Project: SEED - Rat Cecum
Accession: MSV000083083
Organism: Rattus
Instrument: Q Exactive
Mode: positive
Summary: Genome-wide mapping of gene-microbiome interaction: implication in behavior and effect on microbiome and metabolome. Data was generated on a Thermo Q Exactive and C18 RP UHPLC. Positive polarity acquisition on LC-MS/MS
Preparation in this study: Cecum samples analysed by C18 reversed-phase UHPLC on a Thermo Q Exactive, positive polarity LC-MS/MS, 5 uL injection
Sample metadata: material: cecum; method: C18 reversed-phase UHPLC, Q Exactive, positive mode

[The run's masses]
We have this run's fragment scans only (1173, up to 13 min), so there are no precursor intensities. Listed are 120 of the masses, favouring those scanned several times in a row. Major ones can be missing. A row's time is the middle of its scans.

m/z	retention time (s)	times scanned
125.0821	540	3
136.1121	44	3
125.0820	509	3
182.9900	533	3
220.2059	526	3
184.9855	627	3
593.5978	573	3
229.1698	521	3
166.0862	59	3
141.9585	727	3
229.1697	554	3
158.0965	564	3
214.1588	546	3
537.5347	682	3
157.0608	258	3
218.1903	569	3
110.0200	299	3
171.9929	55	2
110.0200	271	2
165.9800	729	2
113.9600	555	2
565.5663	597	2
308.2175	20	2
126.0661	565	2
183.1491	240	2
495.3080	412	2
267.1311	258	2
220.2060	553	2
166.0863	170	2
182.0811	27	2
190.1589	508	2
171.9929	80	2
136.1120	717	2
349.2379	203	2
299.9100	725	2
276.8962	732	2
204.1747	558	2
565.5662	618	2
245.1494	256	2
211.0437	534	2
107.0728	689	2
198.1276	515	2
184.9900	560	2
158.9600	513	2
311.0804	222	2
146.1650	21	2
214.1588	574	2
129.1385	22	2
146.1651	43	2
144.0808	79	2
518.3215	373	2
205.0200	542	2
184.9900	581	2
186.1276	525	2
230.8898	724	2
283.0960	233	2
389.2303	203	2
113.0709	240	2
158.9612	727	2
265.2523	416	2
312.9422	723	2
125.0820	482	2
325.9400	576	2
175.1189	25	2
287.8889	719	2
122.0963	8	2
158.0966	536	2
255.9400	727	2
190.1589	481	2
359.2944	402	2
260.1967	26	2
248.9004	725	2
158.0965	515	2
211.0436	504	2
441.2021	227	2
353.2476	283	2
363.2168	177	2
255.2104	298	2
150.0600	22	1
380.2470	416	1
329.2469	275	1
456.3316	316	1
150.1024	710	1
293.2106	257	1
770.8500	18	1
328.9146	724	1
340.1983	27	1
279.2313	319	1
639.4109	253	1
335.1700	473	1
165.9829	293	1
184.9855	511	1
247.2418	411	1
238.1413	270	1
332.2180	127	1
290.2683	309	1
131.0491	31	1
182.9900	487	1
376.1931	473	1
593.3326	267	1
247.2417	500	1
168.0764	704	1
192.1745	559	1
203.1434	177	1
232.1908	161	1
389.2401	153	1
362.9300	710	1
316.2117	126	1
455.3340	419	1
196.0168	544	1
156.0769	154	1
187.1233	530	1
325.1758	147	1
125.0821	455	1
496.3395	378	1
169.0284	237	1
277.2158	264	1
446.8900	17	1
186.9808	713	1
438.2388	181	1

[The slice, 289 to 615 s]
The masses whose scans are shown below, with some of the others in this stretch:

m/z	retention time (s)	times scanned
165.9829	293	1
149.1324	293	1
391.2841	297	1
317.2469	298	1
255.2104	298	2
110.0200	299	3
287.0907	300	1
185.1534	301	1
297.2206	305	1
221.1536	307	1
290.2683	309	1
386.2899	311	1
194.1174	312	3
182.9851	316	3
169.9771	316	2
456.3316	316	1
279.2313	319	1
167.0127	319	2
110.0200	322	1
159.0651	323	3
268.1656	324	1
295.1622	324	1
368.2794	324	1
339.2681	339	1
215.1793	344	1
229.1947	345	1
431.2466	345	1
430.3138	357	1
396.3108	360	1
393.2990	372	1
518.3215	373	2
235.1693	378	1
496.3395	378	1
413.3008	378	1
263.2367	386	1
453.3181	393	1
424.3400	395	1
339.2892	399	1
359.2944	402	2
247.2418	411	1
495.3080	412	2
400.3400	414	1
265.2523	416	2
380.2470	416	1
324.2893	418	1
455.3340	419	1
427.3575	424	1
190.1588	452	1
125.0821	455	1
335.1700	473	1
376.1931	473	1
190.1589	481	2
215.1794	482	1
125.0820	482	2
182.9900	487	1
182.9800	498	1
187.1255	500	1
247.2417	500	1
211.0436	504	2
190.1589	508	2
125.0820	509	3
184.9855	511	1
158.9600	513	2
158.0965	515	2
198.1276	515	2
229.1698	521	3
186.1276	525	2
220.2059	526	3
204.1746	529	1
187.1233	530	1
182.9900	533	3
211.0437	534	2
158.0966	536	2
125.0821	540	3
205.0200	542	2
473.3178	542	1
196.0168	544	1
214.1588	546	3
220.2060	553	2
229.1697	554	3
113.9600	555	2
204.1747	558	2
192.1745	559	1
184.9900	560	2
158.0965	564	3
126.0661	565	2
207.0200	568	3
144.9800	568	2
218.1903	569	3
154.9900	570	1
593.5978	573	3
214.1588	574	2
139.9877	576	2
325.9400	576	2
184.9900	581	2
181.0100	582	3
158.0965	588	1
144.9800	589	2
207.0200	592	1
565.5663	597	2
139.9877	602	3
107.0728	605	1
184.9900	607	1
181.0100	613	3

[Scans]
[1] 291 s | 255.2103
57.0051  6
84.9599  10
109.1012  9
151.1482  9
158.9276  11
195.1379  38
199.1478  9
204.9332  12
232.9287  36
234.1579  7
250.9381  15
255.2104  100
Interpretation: Composition C19H27+; not identified further. A better scan would help confirm this. Some main peaks are unassigned, so the spectrum may be mixed.

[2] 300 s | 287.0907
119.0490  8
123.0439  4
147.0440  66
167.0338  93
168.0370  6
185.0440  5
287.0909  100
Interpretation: [M+H]+ of Sakuranetin (C16H14O5); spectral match. COc1cc(O)c2c(c1)OC(c1ccc(O)cc1)CC2=O.
Fragment ions: 287.0909: C16H15O5+ (precursor); 167.0338: C8H7O4+; 147.0440: C9H7O2+; 123.0439: C7H7O2+; 119.0490: C8H7O+

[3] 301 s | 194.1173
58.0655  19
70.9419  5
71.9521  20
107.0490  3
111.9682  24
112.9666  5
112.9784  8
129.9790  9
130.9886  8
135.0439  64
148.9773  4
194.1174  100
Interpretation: Likely formula C11H16NO2 ([M]+, ion C11H16NO2+). Confidence 0.81.
Fragment ions: 194.1174: C11H16NO2+ (precursor); 135.0439: C8H7O2+; 107.0490: C7H7O+; 58.0655: C3H8N+
Chance of each structure for C11H16NO2 [M]+: (4-carboxyphenyl)methyl-trimethylazanium, C[N+](C)(C)Cc1ccc(C(=O)O)cc1: 0.48; (3-carboxyphenyl)methyl-trimethylazanium, C[N+](C)(C)Cc1cccc(C(=O)O)c1: 0.03; not listed: 0.49

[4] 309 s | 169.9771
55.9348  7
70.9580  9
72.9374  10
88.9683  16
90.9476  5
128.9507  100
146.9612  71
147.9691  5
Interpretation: Likely inorganic or metal-containing ion. Confidence 0.80.

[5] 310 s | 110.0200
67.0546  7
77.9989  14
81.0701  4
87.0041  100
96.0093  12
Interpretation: Likely inorganic or metal-containing ion. A better scan would help confirm this. Confidence 0.90.

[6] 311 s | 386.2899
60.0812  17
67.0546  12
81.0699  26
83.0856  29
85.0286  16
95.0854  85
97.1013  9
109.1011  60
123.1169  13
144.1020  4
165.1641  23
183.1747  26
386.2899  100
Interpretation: Likely formula C21H39NO5 ([M+H]+, ion C21H40NO5+). Confidence 0.83.
Fragment ions: 386.2899: C21H40NO5+ (precursor); 183.1747: C12H23O+; 165.1641: C12H21+; 144.1020: C7H14NO2+; 123.1169: C9H15+; 109.1011: C8H13+; 97.1013: C7H13+; 95.0854: C7H11+; 85.0286: C4H5O2+; 83.0856: C6H11+; 81.0699: C6H9+; 67.0546: C5H7+; 60.0812: C3H10N+

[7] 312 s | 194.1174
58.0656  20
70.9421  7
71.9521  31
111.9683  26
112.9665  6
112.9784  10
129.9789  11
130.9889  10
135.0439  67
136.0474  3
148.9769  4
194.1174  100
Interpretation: Likely formula C11H16NO2 ([M]+, ion C11H16NO2+).

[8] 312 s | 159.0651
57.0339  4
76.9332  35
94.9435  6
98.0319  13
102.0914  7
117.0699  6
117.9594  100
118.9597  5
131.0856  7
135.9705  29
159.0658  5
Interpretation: Likely inorganic or metal-containing ion. A better scan would help confirm this. Confidence 0.78.

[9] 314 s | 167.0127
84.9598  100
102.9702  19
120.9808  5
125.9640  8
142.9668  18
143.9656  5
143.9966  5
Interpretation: Likely inorganic or metal-containing ion. Confidence 0.80.

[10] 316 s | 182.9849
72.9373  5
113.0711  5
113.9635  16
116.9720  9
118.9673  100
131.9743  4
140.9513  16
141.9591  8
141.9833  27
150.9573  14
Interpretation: Likely inorganic or metal-containing ion. Confidence 0.80.

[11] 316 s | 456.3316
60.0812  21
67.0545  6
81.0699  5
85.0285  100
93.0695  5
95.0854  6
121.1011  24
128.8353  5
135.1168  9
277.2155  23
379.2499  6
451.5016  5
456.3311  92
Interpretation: acylcarnitine; CAR 18:2;O2; C25H45NO6; [M+H]+.
Fragment ions: 456.3311: C25H46NO6+ (precursor); 277.2155: C18H29O2+; 135.1168: C10H15+; 121.1011: C9H13+; 95.0854: C7H11+; 93.0695: C7H9+; 85.0285: C4H5O2+; 81.0699: C6H9+; 67.0545: C5H7+; 60.0812: C3H10N+

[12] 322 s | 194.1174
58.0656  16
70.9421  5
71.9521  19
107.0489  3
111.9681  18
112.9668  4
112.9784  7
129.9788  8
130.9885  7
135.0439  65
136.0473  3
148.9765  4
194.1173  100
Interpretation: Likely formula C11H16NO2 ([M]+, ion C11H16NO2+). Confidence 0.81.
Fragment ions: 194.1173: C11H16NO2+ (precursor); 135.0439: C8H7O2+; 107.0489: C7H7O+; 58.0656: C3H8N+
Chance of each structure for C11H16NO2 [M]+: (4-carboxyphenyl)methyl-trimethylazanium, C[N+](C)(C)Cc1ccc(C(=O)O)cc1: 0.48; (3-carboxyphenyl)methyl-trimethylazanium, C[N+](C)(C)Cc1cccc(C(=O)O)c1: 0.03; not listed: 0.49

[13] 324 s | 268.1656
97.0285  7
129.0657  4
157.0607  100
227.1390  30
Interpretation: Composition C13H22N3O3+; not identified further. Another ion of the same compound would help confirm this. Confidence 0.93.
Fragment ions: 227.1390: C11H19N2O3+; 157.0607: C6H9N2O3+; 129.0657: C5H9N2O2+; 97.0285: C5H5O2+

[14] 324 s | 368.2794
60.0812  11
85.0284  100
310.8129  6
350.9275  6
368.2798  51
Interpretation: Composition C21H38NO4+; not identified further. Confidence 0.96. Class: Fatty Acyls.
Fragment ions: 368.2798: C21H38NO4+ (precursor); 85.0284: C4H5O2+; 60.0812: C3H10N+

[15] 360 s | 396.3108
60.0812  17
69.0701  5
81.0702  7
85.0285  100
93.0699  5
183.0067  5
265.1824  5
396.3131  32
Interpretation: Composition C23H42NO4+; not identified further. Confidence 1.00.
Fragment ions: 396.3131: C23H42NO4+ (precursor); 93.0699: C7H9+; 85.0285: C4H5O2+; 81.0702: C6H9+; 69.0701: C5H9+; 60.0812: C3H10N+

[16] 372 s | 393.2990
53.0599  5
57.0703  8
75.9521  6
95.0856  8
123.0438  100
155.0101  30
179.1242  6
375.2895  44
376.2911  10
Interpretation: Likely formula C24H40O4 ([M+H]+, ion C24H41O4+). Confidence 0.93.
Fragment ions: 375.2895: C24H39O3+; 123.0438: C7H7O2+; 95.0856: C7H11+; 57.0703: C4H9+
Chance of each structure for C24H40O4 [M+H]+: O=C(O)CCCCCCCCCCCCCCCCCc1cc(O)cc(O)c1 (in silico): 0.07; Dihydromerulinic acid A, CCCCCCCCCCCCCCCCCc1cc(O)cc(O)c1C(=O)O: 0.06; 18-(2,6-dihydroxyphenyl)octadecanoic acid, O=C(O)CCCCCCCCCCCCCCCCCc1c(O)cccc1O: 0.03; not listed: 0.84

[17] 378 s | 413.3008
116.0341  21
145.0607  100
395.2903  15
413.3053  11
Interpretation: Ion formula probably C22H41N2O5+. Another ion of the same compound would help confirm this. Confidence 0.65.
Fragment ions: 413.3053: C22H41N2O5+ (precursor); 395.2903: C22H39N2O4+; 145.0607: C5H9N2O3+; 116.0341: C4H6NO3+

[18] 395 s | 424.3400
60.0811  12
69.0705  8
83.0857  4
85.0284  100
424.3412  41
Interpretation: Composition C25H46NO4+; not identified further. Confidence 1.00. Class: Fatty Acyls.
Fragment ions: 424.3412: C25H46NO4+ (precursor); 85.0284: C4H5O2+; 83.0857: C6H11+; 69.0705: C5H9+; 60.0811: C3H10N+

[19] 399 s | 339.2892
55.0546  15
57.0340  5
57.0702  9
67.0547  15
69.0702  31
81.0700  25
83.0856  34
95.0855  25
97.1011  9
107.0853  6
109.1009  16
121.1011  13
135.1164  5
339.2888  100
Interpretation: Composition C21H39O3+; not identified further. Confidence 1.00. Class: Glycerolipids.
Fragment ions: 339.2888: C21H39O3+ (precursor); 135.1164: C10H15+; 121.1011: C9H13+; 109.1009: C8H13+; 107.0853: C8H11+; 97.1011: C7H13+; 95.0855: C7H11+; 83.0856: C6H11+; 81.0700: C6H9+; 69.0702: C5H9+; 67.0547: C5H7+; 57.0702: C4H9+; 57.0340: C3H5O+; 55.0546: C4H7+

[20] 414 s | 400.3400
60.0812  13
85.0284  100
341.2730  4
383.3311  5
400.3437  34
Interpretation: Composition C23H46NO4+; not identified further. Confidence 1.00. Class: Fatty Acyls.
Fragment ions: 400.3437: C23H46NO4+ (precursor); 85.0284: C4H5O2+; 60.0812: C3H10N+

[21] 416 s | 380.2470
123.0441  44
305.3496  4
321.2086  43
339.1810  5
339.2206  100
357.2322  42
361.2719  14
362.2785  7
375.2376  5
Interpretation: Low-mass fragments fit 123.0441 C7H7O2+. Candidate ion formulas, none certain: C18H38NO5S+, score 0.09. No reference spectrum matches.

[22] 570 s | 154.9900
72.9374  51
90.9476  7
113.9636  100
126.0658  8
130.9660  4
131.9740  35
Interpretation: Likely inorganic or metal-containing ion. Confidence 0.80.

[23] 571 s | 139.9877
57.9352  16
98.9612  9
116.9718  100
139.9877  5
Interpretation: Likely inorganic or metal-containing ion. Confidence 0.80.

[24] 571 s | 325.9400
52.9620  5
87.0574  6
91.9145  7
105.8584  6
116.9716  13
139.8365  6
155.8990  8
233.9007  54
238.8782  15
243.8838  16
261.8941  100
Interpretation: Likely inorganic or metal-containing ion. Confidence 0.80.

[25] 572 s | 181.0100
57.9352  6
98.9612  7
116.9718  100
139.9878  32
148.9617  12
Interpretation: Likely inorganic or metal-containing ion. Confidence 0.80.

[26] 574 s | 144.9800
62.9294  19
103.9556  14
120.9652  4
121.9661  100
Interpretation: Likely inorganic or metal-containing ion. A better scan would help confirm this. Confidence 0.78.

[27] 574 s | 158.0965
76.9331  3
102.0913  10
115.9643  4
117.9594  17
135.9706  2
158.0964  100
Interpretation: Likely inorganic or metal-containing ion. A better scan would help confirm this. Confidence 0.78.

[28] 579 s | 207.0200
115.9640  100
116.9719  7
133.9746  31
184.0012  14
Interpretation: Likely inorganic or metal-containing ion. A better scan would help confirm this. Confidence 0.78.

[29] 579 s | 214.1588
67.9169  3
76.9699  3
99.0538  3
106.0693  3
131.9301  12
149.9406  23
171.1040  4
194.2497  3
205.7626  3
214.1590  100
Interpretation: Likely inorganic or metal-containing ion. A better scan would help confirm this. Confidence 0.78.

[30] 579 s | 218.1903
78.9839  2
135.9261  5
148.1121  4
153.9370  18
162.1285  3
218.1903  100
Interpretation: Composition C15H24N+; not identified further. A better scan would help confirm this.

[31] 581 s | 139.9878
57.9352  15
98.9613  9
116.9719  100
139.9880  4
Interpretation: Likely inorganic or metal-containing ion. Confidence 0.80.

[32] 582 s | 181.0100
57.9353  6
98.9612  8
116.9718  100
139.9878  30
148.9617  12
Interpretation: Likely inorganic or metal-containing ion. Confidence 0.80.

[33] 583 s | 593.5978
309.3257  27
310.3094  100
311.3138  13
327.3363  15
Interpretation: Likely CCCCCCCCCCCCCCCCCC(=O)NCCNC(=O)CCCCCCCCCCCCCCCCC or a close isomer (C38H76N2O2, [M+H]+). Confidence 0.75.
Fragment ions: 327.3363: C20H43N2O+; 310.3094: C20H40NO+; 309.3257: C20H41N2+

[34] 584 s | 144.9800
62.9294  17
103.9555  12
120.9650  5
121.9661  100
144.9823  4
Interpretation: Likely inorganic or metal-containing ion. A better scan would help confirm this. Confidence 0.78.

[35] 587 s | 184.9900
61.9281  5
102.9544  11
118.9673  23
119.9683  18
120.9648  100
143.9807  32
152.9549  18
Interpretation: Likely inorganic or metal-containing ion. Confidence 0.80.

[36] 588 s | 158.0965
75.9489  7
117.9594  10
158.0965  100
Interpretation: Likely inorganic or metal-containing ion. A better scan would help confirm this. Confidence 0.78.

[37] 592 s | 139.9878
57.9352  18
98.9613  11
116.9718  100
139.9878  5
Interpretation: Likely inorganic or metal-containing ion. Confidence 0.80.

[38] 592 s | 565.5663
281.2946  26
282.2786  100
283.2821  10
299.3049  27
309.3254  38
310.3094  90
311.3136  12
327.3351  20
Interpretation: Likely N-[2-(hexadecanoylamino)ethyl]octadecanamide, CCCCCCCCCCCCCCCCCC(=O)NCCNC(=O)CCCCCCCCCCCCCCC or a close isomer (C36H72N2O2, [M+H]+). Confidence 0.73. Class: Fatty Acyls.
Fragment ions: 310.3094: C20H40NO+; 309.3254: C20H41N2+; 299.3049: C18H39N2O+; 282.2786: C18H36NO+; 281.2946: C18H37N2+

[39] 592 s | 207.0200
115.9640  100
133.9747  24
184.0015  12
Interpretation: Likely inorganic or metal-containing ion. A better scan would help confirm this. Confidence 0.78.

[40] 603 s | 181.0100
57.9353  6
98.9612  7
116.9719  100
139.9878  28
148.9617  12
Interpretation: Likely inorganic or metal-containing ion. Confidence 0.80.

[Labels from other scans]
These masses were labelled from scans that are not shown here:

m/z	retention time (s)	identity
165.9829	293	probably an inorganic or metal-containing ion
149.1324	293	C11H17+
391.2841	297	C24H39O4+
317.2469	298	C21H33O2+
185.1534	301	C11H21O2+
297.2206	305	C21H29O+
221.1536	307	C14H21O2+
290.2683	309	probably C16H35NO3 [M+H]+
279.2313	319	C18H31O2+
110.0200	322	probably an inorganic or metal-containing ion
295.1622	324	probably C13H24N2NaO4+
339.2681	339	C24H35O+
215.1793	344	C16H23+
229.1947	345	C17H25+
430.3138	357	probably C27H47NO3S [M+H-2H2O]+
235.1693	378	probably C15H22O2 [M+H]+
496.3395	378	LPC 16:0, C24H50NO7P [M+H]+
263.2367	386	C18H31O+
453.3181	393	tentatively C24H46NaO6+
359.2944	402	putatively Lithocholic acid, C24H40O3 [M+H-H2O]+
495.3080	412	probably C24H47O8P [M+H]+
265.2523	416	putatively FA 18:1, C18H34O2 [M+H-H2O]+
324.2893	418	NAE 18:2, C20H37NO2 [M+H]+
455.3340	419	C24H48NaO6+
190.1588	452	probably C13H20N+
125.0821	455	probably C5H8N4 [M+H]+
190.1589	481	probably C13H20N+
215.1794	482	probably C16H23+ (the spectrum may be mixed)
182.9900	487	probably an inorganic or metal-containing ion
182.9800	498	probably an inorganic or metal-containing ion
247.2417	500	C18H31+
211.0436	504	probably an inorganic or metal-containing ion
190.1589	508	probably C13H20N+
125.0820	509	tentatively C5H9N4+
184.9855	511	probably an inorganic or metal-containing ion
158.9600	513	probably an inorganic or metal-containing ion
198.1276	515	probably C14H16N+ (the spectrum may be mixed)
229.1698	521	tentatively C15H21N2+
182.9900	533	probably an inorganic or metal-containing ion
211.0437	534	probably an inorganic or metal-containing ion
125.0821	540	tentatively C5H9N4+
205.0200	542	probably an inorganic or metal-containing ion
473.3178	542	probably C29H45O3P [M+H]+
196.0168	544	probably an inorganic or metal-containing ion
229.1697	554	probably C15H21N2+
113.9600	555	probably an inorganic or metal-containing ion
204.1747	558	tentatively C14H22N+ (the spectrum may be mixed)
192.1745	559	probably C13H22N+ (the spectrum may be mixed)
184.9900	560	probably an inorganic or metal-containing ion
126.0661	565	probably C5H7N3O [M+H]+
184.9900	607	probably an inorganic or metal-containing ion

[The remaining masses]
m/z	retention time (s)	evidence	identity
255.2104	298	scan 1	probably C19H27+ (the spectrum may be mixed)
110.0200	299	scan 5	probably an inorganic or metal-containing ion
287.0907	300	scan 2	putatively Sakuranetin, C16H14O5 [M+H]+
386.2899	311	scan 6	probably C21H39NO5 [M+H]+
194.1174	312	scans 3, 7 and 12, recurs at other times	probably C11H16NO2 [M]+ (perhaps background, or a peak's tail)
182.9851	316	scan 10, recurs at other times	probably an inorganic or metal-containing ion (perhaps background, or a peak's tail)
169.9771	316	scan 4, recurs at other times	probably an inorganic or metal-containing ion (perhaps background, or a peak's tail)
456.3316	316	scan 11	CAR 18:2;O2, C25H45NO6 [M+H]+
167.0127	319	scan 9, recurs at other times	probably an inorganic or metal-containing ion (perhaps background, or a peak's tail)
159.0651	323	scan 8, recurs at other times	probably an inorganic or metal-containing ion (perhaps background, or a peak's tail)
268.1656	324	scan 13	probably C13H22N3O3+
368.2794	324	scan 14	C21H38NO4+
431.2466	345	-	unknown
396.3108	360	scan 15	C23H42NO4+
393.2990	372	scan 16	probably C24H40O4 [M+H]+
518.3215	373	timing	probably [M+Na]+ of the molecule that gives 496.3395 (LPC 16:0)
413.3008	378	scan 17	tentatively C22H41N2O5+
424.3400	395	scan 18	C25H46NO4+
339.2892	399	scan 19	C21H39O3+
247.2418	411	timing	probably [M+H-2H2O]+ of the molecule that gives 265.2523 (putatively FA 18:1)
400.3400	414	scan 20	C23H46NO4+
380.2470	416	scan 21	unknown
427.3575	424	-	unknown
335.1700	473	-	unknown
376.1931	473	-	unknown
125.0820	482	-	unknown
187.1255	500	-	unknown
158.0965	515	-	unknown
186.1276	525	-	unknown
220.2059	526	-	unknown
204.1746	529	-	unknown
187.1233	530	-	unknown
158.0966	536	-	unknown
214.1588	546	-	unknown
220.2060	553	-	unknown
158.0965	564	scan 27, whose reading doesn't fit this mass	unknown
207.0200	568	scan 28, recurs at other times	probably an inorganic or metal-containing ion (perhaps background, or a peak's tail)
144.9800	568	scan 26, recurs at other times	probably an inorganic or metal-containing ion (perhaps background, or a peak's tail)
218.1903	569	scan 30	probably C15H24N+
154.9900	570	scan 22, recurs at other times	probably an inorganic or metal-containing ion (perhaps background, or a peak's tail)
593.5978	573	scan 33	likely CCCCCCCCCCCCCCCCCC(=O)NCCNC(=O)CCCCCCCCCCCCCCCCC or an isomer, C38H76N2O2 [M+H]+, usually a lab contaminant
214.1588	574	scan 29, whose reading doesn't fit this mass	unknown
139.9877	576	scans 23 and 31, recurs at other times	probably an inorganic or metal-containing ion (perhaps background, or a peak's tail)
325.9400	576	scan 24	probably an inorganic or metal-containing ion
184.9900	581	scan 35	probably an inorganic or metal-containing ion
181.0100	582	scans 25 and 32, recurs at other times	probably an inorganic or metal-containing ion (perhaps background, or a peak's tail)
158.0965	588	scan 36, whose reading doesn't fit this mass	unknown
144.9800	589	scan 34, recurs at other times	probably an inorganic or metal-containing ion (perhaps background, or a peak's tail)
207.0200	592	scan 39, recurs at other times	probably an inorganic or metal-containing ion (perhaps background, or a peak's tail)
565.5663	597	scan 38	likely N-[2-(hexadecanoylamino)ethyl]octadecanamide or an isomer, C36H72N2O2 [M+H]+, usually a lab contaminant
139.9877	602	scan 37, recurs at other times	probably an inorganic or metal-containing ion (perhaps background, or a peak's tail)
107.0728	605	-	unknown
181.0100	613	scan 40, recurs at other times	probably an inorganic or metal-containing ion (perhaps background, or a peak's tail)

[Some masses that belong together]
- At 378 s, 2 masses probably come from one molecule, LPC 16:0 (C24H50NO7P): 496.3395 [M+H]+ and 518.3215 [M+Na]+.
- At 416 s, 2 masses probably come from one molecule, putatively FA 18:1 (C18H34O2): 265.2523 [M+H-H2O]+ and 247.2418 [M+H-2H2O]+.